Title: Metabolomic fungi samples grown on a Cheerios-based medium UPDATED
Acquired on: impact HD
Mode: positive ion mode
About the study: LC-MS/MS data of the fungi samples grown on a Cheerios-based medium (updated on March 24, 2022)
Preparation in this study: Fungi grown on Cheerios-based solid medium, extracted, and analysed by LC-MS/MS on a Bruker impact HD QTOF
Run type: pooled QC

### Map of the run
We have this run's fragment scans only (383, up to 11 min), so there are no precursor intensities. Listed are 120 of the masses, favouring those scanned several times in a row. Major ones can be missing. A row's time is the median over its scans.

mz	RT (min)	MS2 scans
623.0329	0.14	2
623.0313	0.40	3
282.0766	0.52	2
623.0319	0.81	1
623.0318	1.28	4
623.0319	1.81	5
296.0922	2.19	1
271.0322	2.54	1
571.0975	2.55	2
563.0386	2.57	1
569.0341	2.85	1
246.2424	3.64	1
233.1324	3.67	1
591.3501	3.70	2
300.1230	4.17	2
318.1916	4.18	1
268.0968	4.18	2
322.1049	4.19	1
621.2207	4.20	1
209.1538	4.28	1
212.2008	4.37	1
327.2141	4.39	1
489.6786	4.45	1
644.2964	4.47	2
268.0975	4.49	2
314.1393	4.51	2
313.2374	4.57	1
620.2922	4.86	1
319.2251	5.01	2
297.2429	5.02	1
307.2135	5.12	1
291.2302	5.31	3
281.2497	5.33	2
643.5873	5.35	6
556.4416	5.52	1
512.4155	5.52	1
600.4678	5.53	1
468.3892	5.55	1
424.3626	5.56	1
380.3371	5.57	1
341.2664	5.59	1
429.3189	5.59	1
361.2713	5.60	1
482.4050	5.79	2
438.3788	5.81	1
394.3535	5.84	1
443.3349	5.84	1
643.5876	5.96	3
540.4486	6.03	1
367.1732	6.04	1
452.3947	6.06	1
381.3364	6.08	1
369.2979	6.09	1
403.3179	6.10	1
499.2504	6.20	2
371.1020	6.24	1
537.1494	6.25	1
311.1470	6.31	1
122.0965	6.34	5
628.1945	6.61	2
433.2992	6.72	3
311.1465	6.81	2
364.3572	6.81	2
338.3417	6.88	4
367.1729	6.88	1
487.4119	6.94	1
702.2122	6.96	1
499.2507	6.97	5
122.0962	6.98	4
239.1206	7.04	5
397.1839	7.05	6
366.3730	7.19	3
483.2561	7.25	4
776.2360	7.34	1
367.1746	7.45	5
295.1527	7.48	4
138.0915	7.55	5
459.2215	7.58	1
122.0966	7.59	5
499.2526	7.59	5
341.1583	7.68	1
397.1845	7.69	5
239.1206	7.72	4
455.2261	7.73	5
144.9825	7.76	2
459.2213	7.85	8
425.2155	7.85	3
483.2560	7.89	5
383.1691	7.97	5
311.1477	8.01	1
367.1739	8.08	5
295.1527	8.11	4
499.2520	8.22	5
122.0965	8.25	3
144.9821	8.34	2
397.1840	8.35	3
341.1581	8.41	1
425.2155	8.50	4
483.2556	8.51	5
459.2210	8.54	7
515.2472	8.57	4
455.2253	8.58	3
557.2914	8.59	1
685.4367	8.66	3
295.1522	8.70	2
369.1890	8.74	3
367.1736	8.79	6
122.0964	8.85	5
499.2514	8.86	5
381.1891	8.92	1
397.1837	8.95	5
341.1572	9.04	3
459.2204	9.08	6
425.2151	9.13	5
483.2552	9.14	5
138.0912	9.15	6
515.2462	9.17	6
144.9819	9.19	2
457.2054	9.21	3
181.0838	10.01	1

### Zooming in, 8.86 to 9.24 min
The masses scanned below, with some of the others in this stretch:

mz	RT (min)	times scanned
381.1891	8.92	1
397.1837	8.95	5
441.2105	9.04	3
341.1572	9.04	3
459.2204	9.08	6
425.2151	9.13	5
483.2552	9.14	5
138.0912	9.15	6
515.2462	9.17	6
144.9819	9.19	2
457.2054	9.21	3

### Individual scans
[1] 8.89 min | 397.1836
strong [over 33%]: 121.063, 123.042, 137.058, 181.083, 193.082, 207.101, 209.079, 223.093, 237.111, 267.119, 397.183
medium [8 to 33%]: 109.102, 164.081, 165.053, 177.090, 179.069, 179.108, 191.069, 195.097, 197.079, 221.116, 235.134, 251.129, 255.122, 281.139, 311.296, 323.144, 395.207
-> Ion formula probably C20H29O8+. This scan alone may not settle the call. Some main peaks are unassigned, so the spectrum may be mixed.

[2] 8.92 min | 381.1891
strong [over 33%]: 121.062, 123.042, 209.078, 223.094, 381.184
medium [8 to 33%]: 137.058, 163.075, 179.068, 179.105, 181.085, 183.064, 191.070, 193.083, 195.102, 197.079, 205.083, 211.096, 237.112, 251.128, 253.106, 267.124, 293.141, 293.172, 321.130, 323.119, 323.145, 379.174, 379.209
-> Candidate ion formulas, none certain: C18H30NaO7+, score 0.12.

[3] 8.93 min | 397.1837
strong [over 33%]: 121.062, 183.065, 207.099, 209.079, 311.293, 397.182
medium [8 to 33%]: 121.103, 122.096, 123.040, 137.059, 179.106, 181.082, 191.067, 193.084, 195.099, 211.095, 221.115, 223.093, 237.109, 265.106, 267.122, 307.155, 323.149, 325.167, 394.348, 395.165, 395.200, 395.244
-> Ion formula probably C20H29O8+. This scan alone may not settle the call.

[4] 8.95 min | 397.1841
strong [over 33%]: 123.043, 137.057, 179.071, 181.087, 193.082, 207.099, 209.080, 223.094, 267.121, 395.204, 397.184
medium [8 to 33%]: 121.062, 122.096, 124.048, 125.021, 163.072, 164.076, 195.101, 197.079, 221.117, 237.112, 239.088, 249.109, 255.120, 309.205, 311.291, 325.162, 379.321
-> Ion formula probably C20H29O8+. This scan alone may not settle the call.

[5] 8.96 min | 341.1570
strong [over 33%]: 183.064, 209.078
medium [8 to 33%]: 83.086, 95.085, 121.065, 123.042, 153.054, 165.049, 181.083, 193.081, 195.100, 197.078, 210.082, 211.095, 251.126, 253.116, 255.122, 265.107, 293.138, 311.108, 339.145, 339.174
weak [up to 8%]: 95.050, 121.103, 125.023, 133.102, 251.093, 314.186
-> Ion formula probably C15H26NaO7+. The call may need more than this one scan.
Assigned peaks: 311.108: C13H20NaO7+; 211.095: C11H15O4+; 197.078: C8H14NaO4+; 183.064: C9H11O4+; 153.054: C8H9O3+; 133.102: C10H13+; 125.023: C6H5O3+; 95.085: C7H11+; 95.050: C6H7O+; 83.086: C6H11+

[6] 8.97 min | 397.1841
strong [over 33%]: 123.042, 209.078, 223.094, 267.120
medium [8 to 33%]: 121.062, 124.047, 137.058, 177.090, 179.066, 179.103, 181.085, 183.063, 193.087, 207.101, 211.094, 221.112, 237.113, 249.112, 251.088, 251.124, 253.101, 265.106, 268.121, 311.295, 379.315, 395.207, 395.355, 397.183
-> Ion formula probably C20H29O8+. This scan alone may not settle the call. Some main peaks are unassigned, so the spectrum may be mixed.

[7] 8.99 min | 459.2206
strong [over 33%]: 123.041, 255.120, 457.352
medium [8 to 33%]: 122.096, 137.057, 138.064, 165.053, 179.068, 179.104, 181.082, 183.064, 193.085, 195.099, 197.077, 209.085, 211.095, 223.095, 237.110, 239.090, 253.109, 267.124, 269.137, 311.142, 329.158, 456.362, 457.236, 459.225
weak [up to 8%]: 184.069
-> Probably not a sample metabolite as such: magnesium adduct ion, MgC16H38N3O8Cl+.

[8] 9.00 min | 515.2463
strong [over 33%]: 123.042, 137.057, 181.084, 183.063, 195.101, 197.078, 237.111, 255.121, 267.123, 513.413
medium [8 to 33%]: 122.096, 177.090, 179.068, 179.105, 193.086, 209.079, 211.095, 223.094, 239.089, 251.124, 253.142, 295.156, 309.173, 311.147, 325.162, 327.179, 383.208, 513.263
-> Ion formula probably C23H40NaO11+. This scan alone may not settle the call.
Assigned peaks: 383.208: C20H31O7+; 295.156: C16H23O5+; 267.123: C14H19O5+; 251.124: C12H20NaO4+; 239.089: C10H16NaO5+; 223.094: C10H16NaO4+; 197.078: C8H14NaO4+; 193.086: C11H13O3+; 183.063: C7H12NaO4+; 179.105: C9H16NaO2+; 177.090: C11H13O2+

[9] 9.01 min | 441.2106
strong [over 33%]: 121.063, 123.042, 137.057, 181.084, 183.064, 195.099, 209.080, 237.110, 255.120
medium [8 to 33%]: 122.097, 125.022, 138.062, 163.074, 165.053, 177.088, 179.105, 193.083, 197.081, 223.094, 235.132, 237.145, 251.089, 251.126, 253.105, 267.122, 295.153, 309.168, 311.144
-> Ion formula probably C22H33O9+.
Assigned peaks: 309.168: C17H25O5+; 295.153: C16H23O5+; 267.122: C14H19O5+; 253.105: C13H17O5+; 251.126: C14H19O4+; 251.089: C13H15O5+; 235.132: C14H19O3+; 223.094: C12H15O4+; 197.081: C10H13O4+; 183.064: C9H11O4+; 179.105: C11H15O2+; 165.053: C9H9O3+; 163.074: C10H11O2+; 125.022: C6H5O3+

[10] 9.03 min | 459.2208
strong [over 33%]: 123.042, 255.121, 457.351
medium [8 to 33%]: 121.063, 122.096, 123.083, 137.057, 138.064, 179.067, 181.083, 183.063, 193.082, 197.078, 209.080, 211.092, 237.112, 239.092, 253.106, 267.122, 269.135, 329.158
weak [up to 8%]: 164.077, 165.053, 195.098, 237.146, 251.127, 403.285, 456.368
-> Probably not a sample metabolite as such: magnesium adduct ion, MgC16H38N3O8Cl+.

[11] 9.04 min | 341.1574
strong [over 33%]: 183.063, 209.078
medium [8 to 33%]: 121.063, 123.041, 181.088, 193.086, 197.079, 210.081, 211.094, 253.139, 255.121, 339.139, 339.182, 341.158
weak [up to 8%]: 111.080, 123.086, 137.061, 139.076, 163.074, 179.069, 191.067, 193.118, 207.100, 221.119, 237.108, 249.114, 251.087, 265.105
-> Ion formula probably C15H26NaO7+. The call may need more than this one scan.
Assigned peaks: 341.158: C15H26NaO7+ precursor; 253.139: C12H22NaO4+; 251.087: C11H16NaO5+; 211.094: C9H16NaO4+; 191.067: C9H12NaO3+; 183.063: C7H12NaO4+; 163.074: C8H12NaO2+; 111.080: C7H11O+

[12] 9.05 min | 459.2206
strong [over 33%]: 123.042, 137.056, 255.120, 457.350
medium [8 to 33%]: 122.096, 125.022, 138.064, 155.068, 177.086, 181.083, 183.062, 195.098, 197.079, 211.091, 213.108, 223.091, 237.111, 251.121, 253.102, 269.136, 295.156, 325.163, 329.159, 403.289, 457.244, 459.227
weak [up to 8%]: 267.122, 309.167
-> Probably not a sample metabolite as such: magnesium adduct ion, MgC16H38N3O8Cl+.

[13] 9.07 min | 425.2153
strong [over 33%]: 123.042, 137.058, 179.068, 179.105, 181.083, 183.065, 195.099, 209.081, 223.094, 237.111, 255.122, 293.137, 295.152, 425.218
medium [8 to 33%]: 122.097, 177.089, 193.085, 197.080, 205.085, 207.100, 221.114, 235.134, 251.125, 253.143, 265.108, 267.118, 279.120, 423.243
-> C20H34NaO8+; most likely C20H34O8 as [M+Na]+. No structure assigned.
Assigned peaks: 425.218: C20H34NaO8+ precursor; 293.137: C14H22NaO5+; 279.120: C13H20NaO5+; 267.118: C12H20NaO5+; 253.143: C14H21O4+; 251.125: C12H20NaO4+; 235.134: C14H19O3+; 223.094: C10H16NaO4+; 221.114: C11H18NaO3+; 207.100: C12H15O3+; 205.085: C12H13O3+; 197.080: C10H13O4+; 193.085: C11H13O3+; 183.065: C9H11O4+; 179.105: C11H15O2+; 177.089: C9H14NaO2+

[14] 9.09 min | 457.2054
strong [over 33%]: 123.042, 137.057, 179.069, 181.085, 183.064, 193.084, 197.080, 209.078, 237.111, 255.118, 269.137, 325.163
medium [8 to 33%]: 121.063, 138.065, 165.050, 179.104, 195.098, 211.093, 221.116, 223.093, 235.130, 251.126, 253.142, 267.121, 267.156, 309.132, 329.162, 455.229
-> C20H34NaO10+; most likely C20H34O10 as [M+Na]+. No structure assigned. This scan alone may not settle the call.
Assigned peaks: 309.132: C14H22NaO6+; 267.156: C13H24NaO4+; 235.130: C12H20NaO3+; 223.093: C10H16NaO4+; 221.116: C13H17O3+; 211.093: C9H16NaO4+; 197.080: C10H13O4+; 179.104: C9H16NaO2+

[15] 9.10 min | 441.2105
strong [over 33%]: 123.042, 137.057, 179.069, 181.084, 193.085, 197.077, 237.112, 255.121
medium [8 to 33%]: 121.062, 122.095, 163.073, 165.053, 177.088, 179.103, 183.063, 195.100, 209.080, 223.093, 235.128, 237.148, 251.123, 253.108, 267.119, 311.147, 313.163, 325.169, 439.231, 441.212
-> C20H34NaO9+; most likely C20H34O9 as [M+Na]+. No structure assigned. This scan alone may not settle the call.
Assigned peaks: 441.212: C20H34NaO9+ precursor; 267.119: C12H20NaO5+; 253.108: C13H17O5+; 251.123: C12H20NaO4+; 237.148: C14H21O3+; 223.093: C10H16NaO4+; 197.077: C8H14NaO4+; 179.103: C9H16NaO2+; 177.088: C9H14NaO2+; 165.053: C7H10NaO3+; 163.073: C8H12NaO2+

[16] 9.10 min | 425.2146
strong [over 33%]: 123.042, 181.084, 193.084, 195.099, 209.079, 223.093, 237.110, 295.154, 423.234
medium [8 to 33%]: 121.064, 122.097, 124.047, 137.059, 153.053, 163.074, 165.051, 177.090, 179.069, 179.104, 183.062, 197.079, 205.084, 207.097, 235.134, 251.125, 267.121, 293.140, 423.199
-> C20H34NaO8+; most likely C20H34O8 as [M+Na]+. No structure assigned.
Assigned peaks: 295.154: C16H23O5+; 251.125: C12H20NaO4+; 235.134: C14H19O3+; 223.093: C10H16NaO4+; 207.097: C10H16NaO3+; 183.062: C7H12NaO4+; 179.104: C9H16NaO2+; 177.090: C11H13O2+; 165.051: C7H10NaO3+; 163.074: C10H11O2+; 153.053: C6H10NaO3+

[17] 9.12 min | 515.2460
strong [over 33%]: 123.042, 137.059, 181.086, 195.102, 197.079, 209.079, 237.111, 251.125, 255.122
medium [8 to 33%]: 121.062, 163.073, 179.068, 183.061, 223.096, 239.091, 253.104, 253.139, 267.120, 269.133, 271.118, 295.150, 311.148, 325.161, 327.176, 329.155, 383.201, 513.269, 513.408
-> Ion formula probably C23H40NaO11+. This scan alone may not settle the call.
Assigned peaks: 383.201: C18H32NaO7+; 329.155: C14H26NaO7+; 327.176: C15H28NaO6+; 325.161: C15H26NaO6+; 311.148: C16H23O6+; 295.150: C14H24NaO5+; 271.118: C13H19O6+; 253.139: C12H22NaO4+; 253.104: C11H18NaO5+; 251.125: C12H20NaO4+; 239.091: C12H15O5+; 223.096: C12H15O4+; 183.061: C7H12NaO4+; 163.073: C8H12NaO2+

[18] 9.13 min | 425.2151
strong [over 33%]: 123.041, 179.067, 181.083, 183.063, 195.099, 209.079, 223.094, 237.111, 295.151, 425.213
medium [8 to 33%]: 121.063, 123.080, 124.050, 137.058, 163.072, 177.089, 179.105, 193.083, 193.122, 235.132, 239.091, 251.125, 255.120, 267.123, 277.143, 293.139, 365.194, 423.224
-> C20H34NaO8+; most likely C20H34O8 as [M+Na]+. No structure assigned.
Assigned peaks: 425.213: C20H34NaO8+ precursor; 267.123: C14H19O5+; 251.125: C12H20NaO4+; 239.091: C12H15O5+; 223.094: C10H16NaO4+; 193.122: C12H17O2+; 193.083: C9H14NaO3+; 183.063: C7H12NaO4+; 179.105: C11H15O2+; 163.072: C8H12NaO2+

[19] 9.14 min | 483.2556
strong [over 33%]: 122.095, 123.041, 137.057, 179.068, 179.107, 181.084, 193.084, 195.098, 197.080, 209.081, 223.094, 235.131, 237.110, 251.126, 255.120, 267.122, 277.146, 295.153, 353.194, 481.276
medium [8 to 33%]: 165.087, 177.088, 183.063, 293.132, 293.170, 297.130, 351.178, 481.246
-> Candidate ion formulas, none certain: C23H40NaO9+, score 0.12.

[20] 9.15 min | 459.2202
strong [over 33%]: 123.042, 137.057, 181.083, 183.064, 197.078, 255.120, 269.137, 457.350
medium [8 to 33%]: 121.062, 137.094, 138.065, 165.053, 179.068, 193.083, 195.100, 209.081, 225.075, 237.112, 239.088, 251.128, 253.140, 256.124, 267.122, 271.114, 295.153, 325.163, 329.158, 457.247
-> Probably not a sample metabolite as such: magnesium adduct ion, MgC16H38N3O8Cl+.

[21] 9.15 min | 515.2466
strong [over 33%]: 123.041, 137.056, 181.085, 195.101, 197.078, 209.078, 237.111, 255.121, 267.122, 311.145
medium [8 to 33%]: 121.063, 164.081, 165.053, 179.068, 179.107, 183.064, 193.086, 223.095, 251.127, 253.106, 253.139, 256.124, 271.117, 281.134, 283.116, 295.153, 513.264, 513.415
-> Ion formula probably C23H40NaO11+. This scan alone may not settle the call.
Assigned peaks: 311.145: C14H24NaO6+; 281.134: C13H22NaO5+; 271.117: C13H19O6+; 267.122: C14H19O5+; 253.139: C12H22NaO4+; 197.078: C8H14NaO4+; 193.086: C11H13O3+; 179.107: C11H15O2+; 165.053: C7H10NaO3+

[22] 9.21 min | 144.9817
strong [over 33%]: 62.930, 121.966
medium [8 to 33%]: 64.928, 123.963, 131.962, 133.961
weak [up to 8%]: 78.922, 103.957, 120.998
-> Likely inorganic or metal-containing ion.

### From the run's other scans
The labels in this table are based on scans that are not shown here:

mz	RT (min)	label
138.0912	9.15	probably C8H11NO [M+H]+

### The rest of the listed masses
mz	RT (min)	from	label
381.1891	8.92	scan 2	unknown
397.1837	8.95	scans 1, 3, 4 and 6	tentatively C20H29O8+ (the spectrum may be mixed)
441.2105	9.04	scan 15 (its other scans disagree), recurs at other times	probably C20H34O9 [M+Na]+ (perhaps background, or a peak's tail)
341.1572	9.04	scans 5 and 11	tentatively C15H26NaO7+
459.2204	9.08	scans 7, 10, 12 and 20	probably a magnesium adduct ion
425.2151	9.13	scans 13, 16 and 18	probably C20H34O8 [M+Na]+
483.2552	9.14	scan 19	unknown
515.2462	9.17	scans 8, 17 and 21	tentatively C23H40NaO11+
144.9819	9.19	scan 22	probably an inorganic or metal-containing ion
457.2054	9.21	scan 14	probably C20H34O10 [M+Na]+